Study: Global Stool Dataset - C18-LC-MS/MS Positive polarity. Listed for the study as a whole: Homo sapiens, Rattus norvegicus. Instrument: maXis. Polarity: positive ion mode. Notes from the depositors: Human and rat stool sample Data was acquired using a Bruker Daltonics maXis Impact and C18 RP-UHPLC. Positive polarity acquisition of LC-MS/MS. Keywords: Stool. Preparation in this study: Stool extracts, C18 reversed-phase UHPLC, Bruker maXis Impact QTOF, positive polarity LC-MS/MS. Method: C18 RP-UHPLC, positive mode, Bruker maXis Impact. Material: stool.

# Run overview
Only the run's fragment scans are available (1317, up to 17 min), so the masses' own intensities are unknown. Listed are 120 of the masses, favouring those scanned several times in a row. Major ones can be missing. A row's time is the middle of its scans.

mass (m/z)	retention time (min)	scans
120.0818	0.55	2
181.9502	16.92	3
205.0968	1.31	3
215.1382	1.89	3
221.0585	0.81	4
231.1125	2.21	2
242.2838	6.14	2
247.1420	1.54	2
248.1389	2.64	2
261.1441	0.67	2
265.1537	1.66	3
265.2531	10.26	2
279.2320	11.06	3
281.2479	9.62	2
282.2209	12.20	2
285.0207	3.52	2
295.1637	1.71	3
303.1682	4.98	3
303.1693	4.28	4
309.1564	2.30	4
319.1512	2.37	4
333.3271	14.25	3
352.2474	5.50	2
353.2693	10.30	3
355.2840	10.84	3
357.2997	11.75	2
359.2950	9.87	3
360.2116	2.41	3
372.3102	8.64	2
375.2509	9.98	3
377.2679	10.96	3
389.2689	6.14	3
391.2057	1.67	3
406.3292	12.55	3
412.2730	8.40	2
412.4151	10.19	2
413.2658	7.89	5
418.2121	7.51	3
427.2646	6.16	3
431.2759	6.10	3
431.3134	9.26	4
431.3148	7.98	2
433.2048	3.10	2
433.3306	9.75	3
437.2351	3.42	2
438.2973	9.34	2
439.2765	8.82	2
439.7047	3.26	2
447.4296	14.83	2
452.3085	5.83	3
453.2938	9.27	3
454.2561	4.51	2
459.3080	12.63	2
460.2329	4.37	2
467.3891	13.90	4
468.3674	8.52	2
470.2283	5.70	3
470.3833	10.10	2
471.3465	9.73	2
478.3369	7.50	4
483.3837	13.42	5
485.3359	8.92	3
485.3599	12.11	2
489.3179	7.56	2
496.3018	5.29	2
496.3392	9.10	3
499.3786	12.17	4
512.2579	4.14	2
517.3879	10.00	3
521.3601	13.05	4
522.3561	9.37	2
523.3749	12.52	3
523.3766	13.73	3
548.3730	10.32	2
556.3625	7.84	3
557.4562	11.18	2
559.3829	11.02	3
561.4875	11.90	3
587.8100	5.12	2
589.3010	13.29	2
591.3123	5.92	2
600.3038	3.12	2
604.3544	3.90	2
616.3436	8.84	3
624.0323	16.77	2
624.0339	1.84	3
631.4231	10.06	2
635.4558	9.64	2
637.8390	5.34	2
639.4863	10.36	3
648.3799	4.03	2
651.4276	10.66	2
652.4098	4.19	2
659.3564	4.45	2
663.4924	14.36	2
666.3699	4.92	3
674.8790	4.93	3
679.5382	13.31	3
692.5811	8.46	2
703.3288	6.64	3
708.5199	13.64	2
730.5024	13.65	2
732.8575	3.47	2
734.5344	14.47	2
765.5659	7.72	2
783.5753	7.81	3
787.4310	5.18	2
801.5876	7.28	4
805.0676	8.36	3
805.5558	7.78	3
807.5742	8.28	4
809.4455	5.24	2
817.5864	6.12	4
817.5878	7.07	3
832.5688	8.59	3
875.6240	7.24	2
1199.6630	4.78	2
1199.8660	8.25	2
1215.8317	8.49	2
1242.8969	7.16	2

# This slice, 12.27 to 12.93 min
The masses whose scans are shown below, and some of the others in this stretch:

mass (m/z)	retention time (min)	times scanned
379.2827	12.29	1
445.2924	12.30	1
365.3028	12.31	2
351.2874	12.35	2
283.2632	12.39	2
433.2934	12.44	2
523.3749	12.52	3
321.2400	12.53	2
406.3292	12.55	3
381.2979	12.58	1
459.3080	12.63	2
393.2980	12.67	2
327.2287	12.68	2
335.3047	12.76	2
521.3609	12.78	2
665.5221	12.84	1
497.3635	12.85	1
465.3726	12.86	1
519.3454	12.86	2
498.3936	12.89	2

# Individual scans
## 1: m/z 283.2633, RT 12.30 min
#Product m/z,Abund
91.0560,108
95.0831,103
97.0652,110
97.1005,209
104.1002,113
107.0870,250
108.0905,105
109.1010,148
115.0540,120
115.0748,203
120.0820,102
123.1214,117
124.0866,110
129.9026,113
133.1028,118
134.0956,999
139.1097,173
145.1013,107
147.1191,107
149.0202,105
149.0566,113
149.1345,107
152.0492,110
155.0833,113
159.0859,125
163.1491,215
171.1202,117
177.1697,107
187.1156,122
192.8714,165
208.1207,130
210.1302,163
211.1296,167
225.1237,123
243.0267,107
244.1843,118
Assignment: Fragments with one fitting formula: 109.1010 C8H13+, 97.1005 C7H13+, 97.0652 C6H9O+.

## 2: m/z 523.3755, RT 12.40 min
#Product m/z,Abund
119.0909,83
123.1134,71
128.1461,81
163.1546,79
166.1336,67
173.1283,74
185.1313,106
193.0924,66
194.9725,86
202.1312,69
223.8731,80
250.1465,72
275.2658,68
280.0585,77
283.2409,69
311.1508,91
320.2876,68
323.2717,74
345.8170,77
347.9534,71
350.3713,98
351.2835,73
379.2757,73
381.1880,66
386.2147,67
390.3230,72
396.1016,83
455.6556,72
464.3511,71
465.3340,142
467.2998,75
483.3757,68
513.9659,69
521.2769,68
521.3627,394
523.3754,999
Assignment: Best ion formula, uncertain: C32H52NaO4+. This scan alone may not settle the call.

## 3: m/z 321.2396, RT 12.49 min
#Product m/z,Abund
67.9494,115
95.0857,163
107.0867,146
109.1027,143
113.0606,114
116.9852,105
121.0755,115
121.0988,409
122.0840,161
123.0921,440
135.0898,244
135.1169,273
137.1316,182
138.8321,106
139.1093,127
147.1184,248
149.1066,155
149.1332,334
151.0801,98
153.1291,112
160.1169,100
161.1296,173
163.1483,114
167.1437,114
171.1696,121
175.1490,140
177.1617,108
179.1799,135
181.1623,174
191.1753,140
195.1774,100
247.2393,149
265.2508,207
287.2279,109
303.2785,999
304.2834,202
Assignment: Losses from the precursor: C2H2O3 to 247.2393. Fragments with one fitting formula: 137.1316 C10H17+, 121.0755 C7H9N2+, 95.0857 C7H11+.

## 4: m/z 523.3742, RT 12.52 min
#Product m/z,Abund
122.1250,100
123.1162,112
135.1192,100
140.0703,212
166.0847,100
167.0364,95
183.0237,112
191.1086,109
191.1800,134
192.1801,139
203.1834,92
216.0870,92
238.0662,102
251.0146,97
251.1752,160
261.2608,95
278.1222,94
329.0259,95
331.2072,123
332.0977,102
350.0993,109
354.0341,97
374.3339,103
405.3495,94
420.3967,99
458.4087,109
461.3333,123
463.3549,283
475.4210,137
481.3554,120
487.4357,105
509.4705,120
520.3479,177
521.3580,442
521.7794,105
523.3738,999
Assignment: Best ion formula, uncertain: C32H52NaO4+.

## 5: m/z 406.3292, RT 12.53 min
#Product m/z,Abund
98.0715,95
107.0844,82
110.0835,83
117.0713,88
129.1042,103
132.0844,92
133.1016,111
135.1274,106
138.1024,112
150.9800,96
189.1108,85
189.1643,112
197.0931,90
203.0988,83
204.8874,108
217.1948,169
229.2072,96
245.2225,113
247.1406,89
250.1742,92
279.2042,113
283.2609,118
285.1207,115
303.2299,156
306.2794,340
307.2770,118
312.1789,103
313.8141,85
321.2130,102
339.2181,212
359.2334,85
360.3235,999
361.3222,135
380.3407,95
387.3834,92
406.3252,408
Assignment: Best ion formula, uncertain: C25H44NO3+. This scan alone may not settle the call. Estimated probability 0.78.
Fragment ions:
- m/z 360.3235 C24H42NO+
- m/z 306.2794 C20H36NO+
- m/z 303.2299 C20H31O2+
- m/z 283.2609 C18H35O2+
- m/z 217.1948 C16H25+
- m/z 189.1643 C14H21+
- m/z 133.1016 C10H13+
- m/z 107.0844 C8H11+

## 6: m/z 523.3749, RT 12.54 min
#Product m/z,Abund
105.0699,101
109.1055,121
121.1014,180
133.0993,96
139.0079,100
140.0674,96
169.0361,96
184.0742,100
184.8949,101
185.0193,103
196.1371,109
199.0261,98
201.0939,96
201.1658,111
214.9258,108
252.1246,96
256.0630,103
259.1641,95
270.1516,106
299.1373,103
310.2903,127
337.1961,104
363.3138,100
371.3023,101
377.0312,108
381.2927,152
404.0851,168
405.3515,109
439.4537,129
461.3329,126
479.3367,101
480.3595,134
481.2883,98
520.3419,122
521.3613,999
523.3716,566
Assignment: Best ion formula, uncertain: C32H52NaO4+. This scan alone may not settle the call.

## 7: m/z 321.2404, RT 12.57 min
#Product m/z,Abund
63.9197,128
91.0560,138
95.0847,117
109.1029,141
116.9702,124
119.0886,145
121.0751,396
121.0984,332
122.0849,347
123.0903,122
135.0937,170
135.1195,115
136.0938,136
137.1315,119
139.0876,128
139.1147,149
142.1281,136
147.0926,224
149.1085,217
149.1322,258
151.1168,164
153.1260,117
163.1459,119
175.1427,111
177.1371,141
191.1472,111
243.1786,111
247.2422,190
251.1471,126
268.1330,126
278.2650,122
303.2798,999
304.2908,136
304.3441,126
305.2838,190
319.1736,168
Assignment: Fragments with one fitting formula: 149.1322 C11H17+, 137.1315 C10H17+, 121.0751 C7H9N2+, 95.0847 C7H11+.

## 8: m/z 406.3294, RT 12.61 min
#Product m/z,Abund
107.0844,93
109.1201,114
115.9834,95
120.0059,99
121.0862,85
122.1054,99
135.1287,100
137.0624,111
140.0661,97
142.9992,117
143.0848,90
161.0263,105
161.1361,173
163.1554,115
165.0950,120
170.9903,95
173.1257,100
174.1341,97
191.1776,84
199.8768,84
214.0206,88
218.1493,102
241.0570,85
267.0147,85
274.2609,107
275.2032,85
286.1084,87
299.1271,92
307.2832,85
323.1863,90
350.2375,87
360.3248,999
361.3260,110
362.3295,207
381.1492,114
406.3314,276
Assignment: Best ion formula, uncertain: C25H44NO3+. This scan alone may not settle the call. Some main peaks are unassigned, so the spectrum may be mixed.

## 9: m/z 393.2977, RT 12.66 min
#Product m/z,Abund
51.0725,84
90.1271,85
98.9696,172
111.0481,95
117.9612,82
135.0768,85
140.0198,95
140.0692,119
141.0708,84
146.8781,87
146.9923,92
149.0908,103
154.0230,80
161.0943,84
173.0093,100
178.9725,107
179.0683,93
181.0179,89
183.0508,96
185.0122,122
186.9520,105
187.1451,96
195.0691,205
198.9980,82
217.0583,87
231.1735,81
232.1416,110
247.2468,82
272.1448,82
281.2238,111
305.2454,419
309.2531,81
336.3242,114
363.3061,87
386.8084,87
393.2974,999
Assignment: Fragments with one fitting formula: 149.0908 C5H13N2O3+.

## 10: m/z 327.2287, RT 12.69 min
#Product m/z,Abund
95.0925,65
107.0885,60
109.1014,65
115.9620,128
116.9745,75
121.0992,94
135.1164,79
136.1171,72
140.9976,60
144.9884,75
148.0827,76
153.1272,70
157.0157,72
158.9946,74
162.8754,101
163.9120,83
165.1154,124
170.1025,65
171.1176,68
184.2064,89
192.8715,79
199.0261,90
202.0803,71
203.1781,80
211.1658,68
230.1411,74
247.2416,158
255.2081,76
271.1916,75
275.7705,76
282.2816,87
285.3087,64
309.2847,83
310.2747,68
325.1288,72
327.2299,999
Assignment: Best ion formula, uncertain: C20H32NaO2+.

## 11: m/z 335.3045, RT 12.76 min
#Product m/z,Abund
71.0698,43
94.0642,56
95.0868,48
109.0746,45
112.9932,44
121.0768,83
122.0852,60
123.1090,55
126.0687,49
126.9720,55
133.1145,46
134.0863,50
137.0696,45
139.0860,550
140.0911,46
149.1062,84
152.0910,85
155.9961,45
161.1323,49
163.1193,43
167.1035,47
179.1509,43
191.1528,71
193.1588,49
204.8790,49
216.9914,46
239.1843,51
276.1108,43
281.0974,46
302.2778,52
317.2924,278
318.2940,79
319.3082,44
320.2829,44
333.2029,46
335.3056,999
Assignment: Losses from the precursor: H2O to 317.2924. Fragments with one fitting formula: 161.1323 C12H17+, 149.1062 C9H13N2+, 94.0642 C6H8N+.

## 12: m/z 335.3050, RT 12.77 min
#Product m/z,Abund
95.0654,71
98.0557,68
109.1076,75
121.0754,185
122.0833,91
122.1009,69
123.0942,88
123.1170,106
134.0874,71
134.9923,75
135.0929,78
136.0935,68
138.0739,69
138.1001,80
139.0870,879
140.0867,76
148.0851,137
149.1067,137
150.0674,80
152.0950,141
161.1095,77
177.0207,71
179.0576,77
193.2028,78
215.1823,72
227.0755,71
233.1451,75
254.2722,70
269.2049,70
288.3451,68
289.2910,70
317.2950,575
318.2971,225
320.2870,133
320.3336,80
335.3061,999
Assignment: Best ion formula, uncertain: C21H39N2O+. Estimated probability 0.64.
Fragment ions:
- m/z 335.3061 C21H39N2O+ (precursor)
- m/z 317.2950 C21H37N2+
- m/z 149.1067 C9H13N2+
- m/z 139.0870 C7H11N2O+
- m/z 123.1170 C9H15+
- m/z 122.0833 C7H10N2+•
- m/z 121.0754 C7H9N2+

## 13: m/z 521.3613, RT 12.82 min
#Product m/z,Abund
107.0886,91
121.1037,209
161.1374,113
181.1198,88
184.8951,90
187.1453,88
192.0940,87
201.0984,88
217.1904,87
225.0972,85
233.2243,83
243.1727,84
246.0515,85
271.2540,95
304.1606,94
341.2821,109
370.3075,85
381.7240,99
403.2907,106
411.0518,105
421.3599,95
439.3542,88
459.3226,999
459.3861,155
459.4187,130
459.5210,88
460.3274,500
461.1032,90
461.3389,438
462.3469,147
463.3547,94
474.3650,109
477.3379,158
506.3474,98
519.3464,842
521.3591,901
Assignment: Best ion formula, uncertain: C32H50NaO4+. This scan alone may not settle the call. Estimated probability 0.70.
Fragment ions:
- m/z 521.3591 C32H50NaO4+ (precursor)
- m/z 461.3389 C30H46NaO2+
- m/z 181.1198 C9H18NaO2+

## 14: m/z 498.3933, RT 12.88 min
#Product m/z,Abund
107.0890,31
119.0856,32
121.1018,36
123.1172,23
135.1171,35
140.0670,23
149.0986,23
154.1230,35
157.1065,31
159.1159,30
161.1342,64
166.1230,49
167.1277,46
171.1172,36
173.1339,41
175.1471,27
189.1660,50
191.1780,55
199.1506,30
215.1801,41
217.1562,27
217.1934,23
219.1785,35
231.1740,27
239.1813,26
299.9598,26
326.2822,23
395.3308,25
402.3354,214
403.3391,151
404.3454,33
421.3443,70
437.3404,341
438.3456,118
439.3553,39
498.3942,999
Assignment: Best ion formula, uncertain: C32H52NO3+. Estimated probability 0.79.
Fragment ions:
- m/z 498.3942 C32H52NO3+ (precursor)
- m/z 439.3553 C30H47O2+
- m/z 437.3404 C30H45O2+
- m/z 421.3443 C30H45O+
- m/z 402.3354 C26H44NO2+
- m/z 395.3308 C28H43O+
- m/z 326.2822 C23H36N+
- m/z 231.1740 C16H23O+
- m/z 217.1934 C16H25+
- m/z 215.1801 C16H23+
- m/z 191.1780 C14H23+
- m/z 175.1471 C13H19+
- m/z 171.1172 C13H15+
- m/z 166.1230 C10H16NO+
- m/z 159.1159 C12H15+
- m/z 154.1230 C9H16NO+
- m/z 135.1171 C10H15+
- m/z 123.1172 C9H15+
- m/z 121.1018 C9H13+
- m/z 119.0856 C9H11+

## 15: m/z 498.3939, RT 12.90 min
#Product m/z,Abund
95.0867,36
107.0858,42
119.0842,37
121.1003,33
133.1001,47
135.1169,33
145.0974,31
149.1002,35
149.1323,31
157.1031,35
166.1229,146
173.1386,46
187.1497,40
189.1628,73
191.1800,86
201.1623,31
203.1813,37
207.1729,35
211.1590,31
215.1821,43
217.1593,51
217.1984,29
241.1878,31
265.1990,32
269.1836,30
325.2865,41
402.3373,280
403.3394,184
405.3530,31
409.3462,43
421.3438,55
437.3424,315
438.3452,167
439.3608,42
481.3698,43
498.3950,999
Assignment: Best ion formula, uncertain: C32H52NO3+. Estimated probability 0.80.
Ranked candidates for C32H51NO3 [M+H]+:
- 0.11 CON(C)C(=O)C12CCC(C)(C)CC1C1=CCC3C4(C)CCC(=O)C(C)(C)C4CCC3(C)C1(C)CC2
- 0.06 CON(C)C(=O)C12CCC(C)C(C)C1C1=CCC3C4(C)CCC(=O)C(C)(C)C4CCC3(C)C1(C)CC2
- 0.83 none of these
Fragment ions:
- m/z 498.3950 C32H52NO3+ (precursor)
- m/z 437.3424 C30H45O2+
- m/z 421.3438 C30H45O+
- m/z 409.3462 C29H45O+
- m/z 402.3373 C26H44NO2+
- m/z 325.2865 C24H37+
- m/z 217.1593 C15H21O+
- m/z 207.1729 C14H23O+
- m/z 201.1623 C15H21+
- m/z 191.1800 C14H23+
- m/z 189.1628 C14H21+
- m/z 166.1229 C10H16NO+
- m/z 149.1323 C11H17+
- m/z 135.1169 C10H15+
- m/z 133.1001 C10H13+
- m/z 121.1003 C9H13+
- m/z 107.0858 C8H11+

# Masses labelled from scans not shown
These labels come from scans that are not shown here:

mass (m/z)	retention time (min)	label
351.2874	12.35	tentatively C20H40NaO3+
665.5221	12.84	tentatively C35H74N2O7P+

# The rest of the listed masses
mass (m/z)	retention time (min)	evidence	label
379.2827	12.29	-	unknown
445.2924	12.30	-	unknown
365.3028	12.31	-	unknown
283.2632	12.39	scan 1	unknown
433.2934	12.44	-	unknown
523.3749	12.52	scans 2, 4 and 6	tentatively C32H52NaO4+
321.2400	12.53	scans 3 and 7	unknown
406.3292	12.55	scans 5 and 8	tentatively C25H44NO3+
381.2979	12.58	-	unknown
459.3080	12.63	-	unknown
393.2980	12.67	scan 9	unknown
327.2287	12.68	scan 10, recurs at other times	tentatively C20H32NaO2+ (perhaps background, or a peak's tail)
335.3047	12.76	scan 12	tentatively C21H39N2O+
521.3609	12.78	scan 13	tentatively C32H50NaO4+
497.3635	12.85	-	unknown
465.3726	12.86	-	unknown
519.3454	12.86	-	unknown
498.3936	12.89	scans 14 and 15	tentatively C32H52NO3+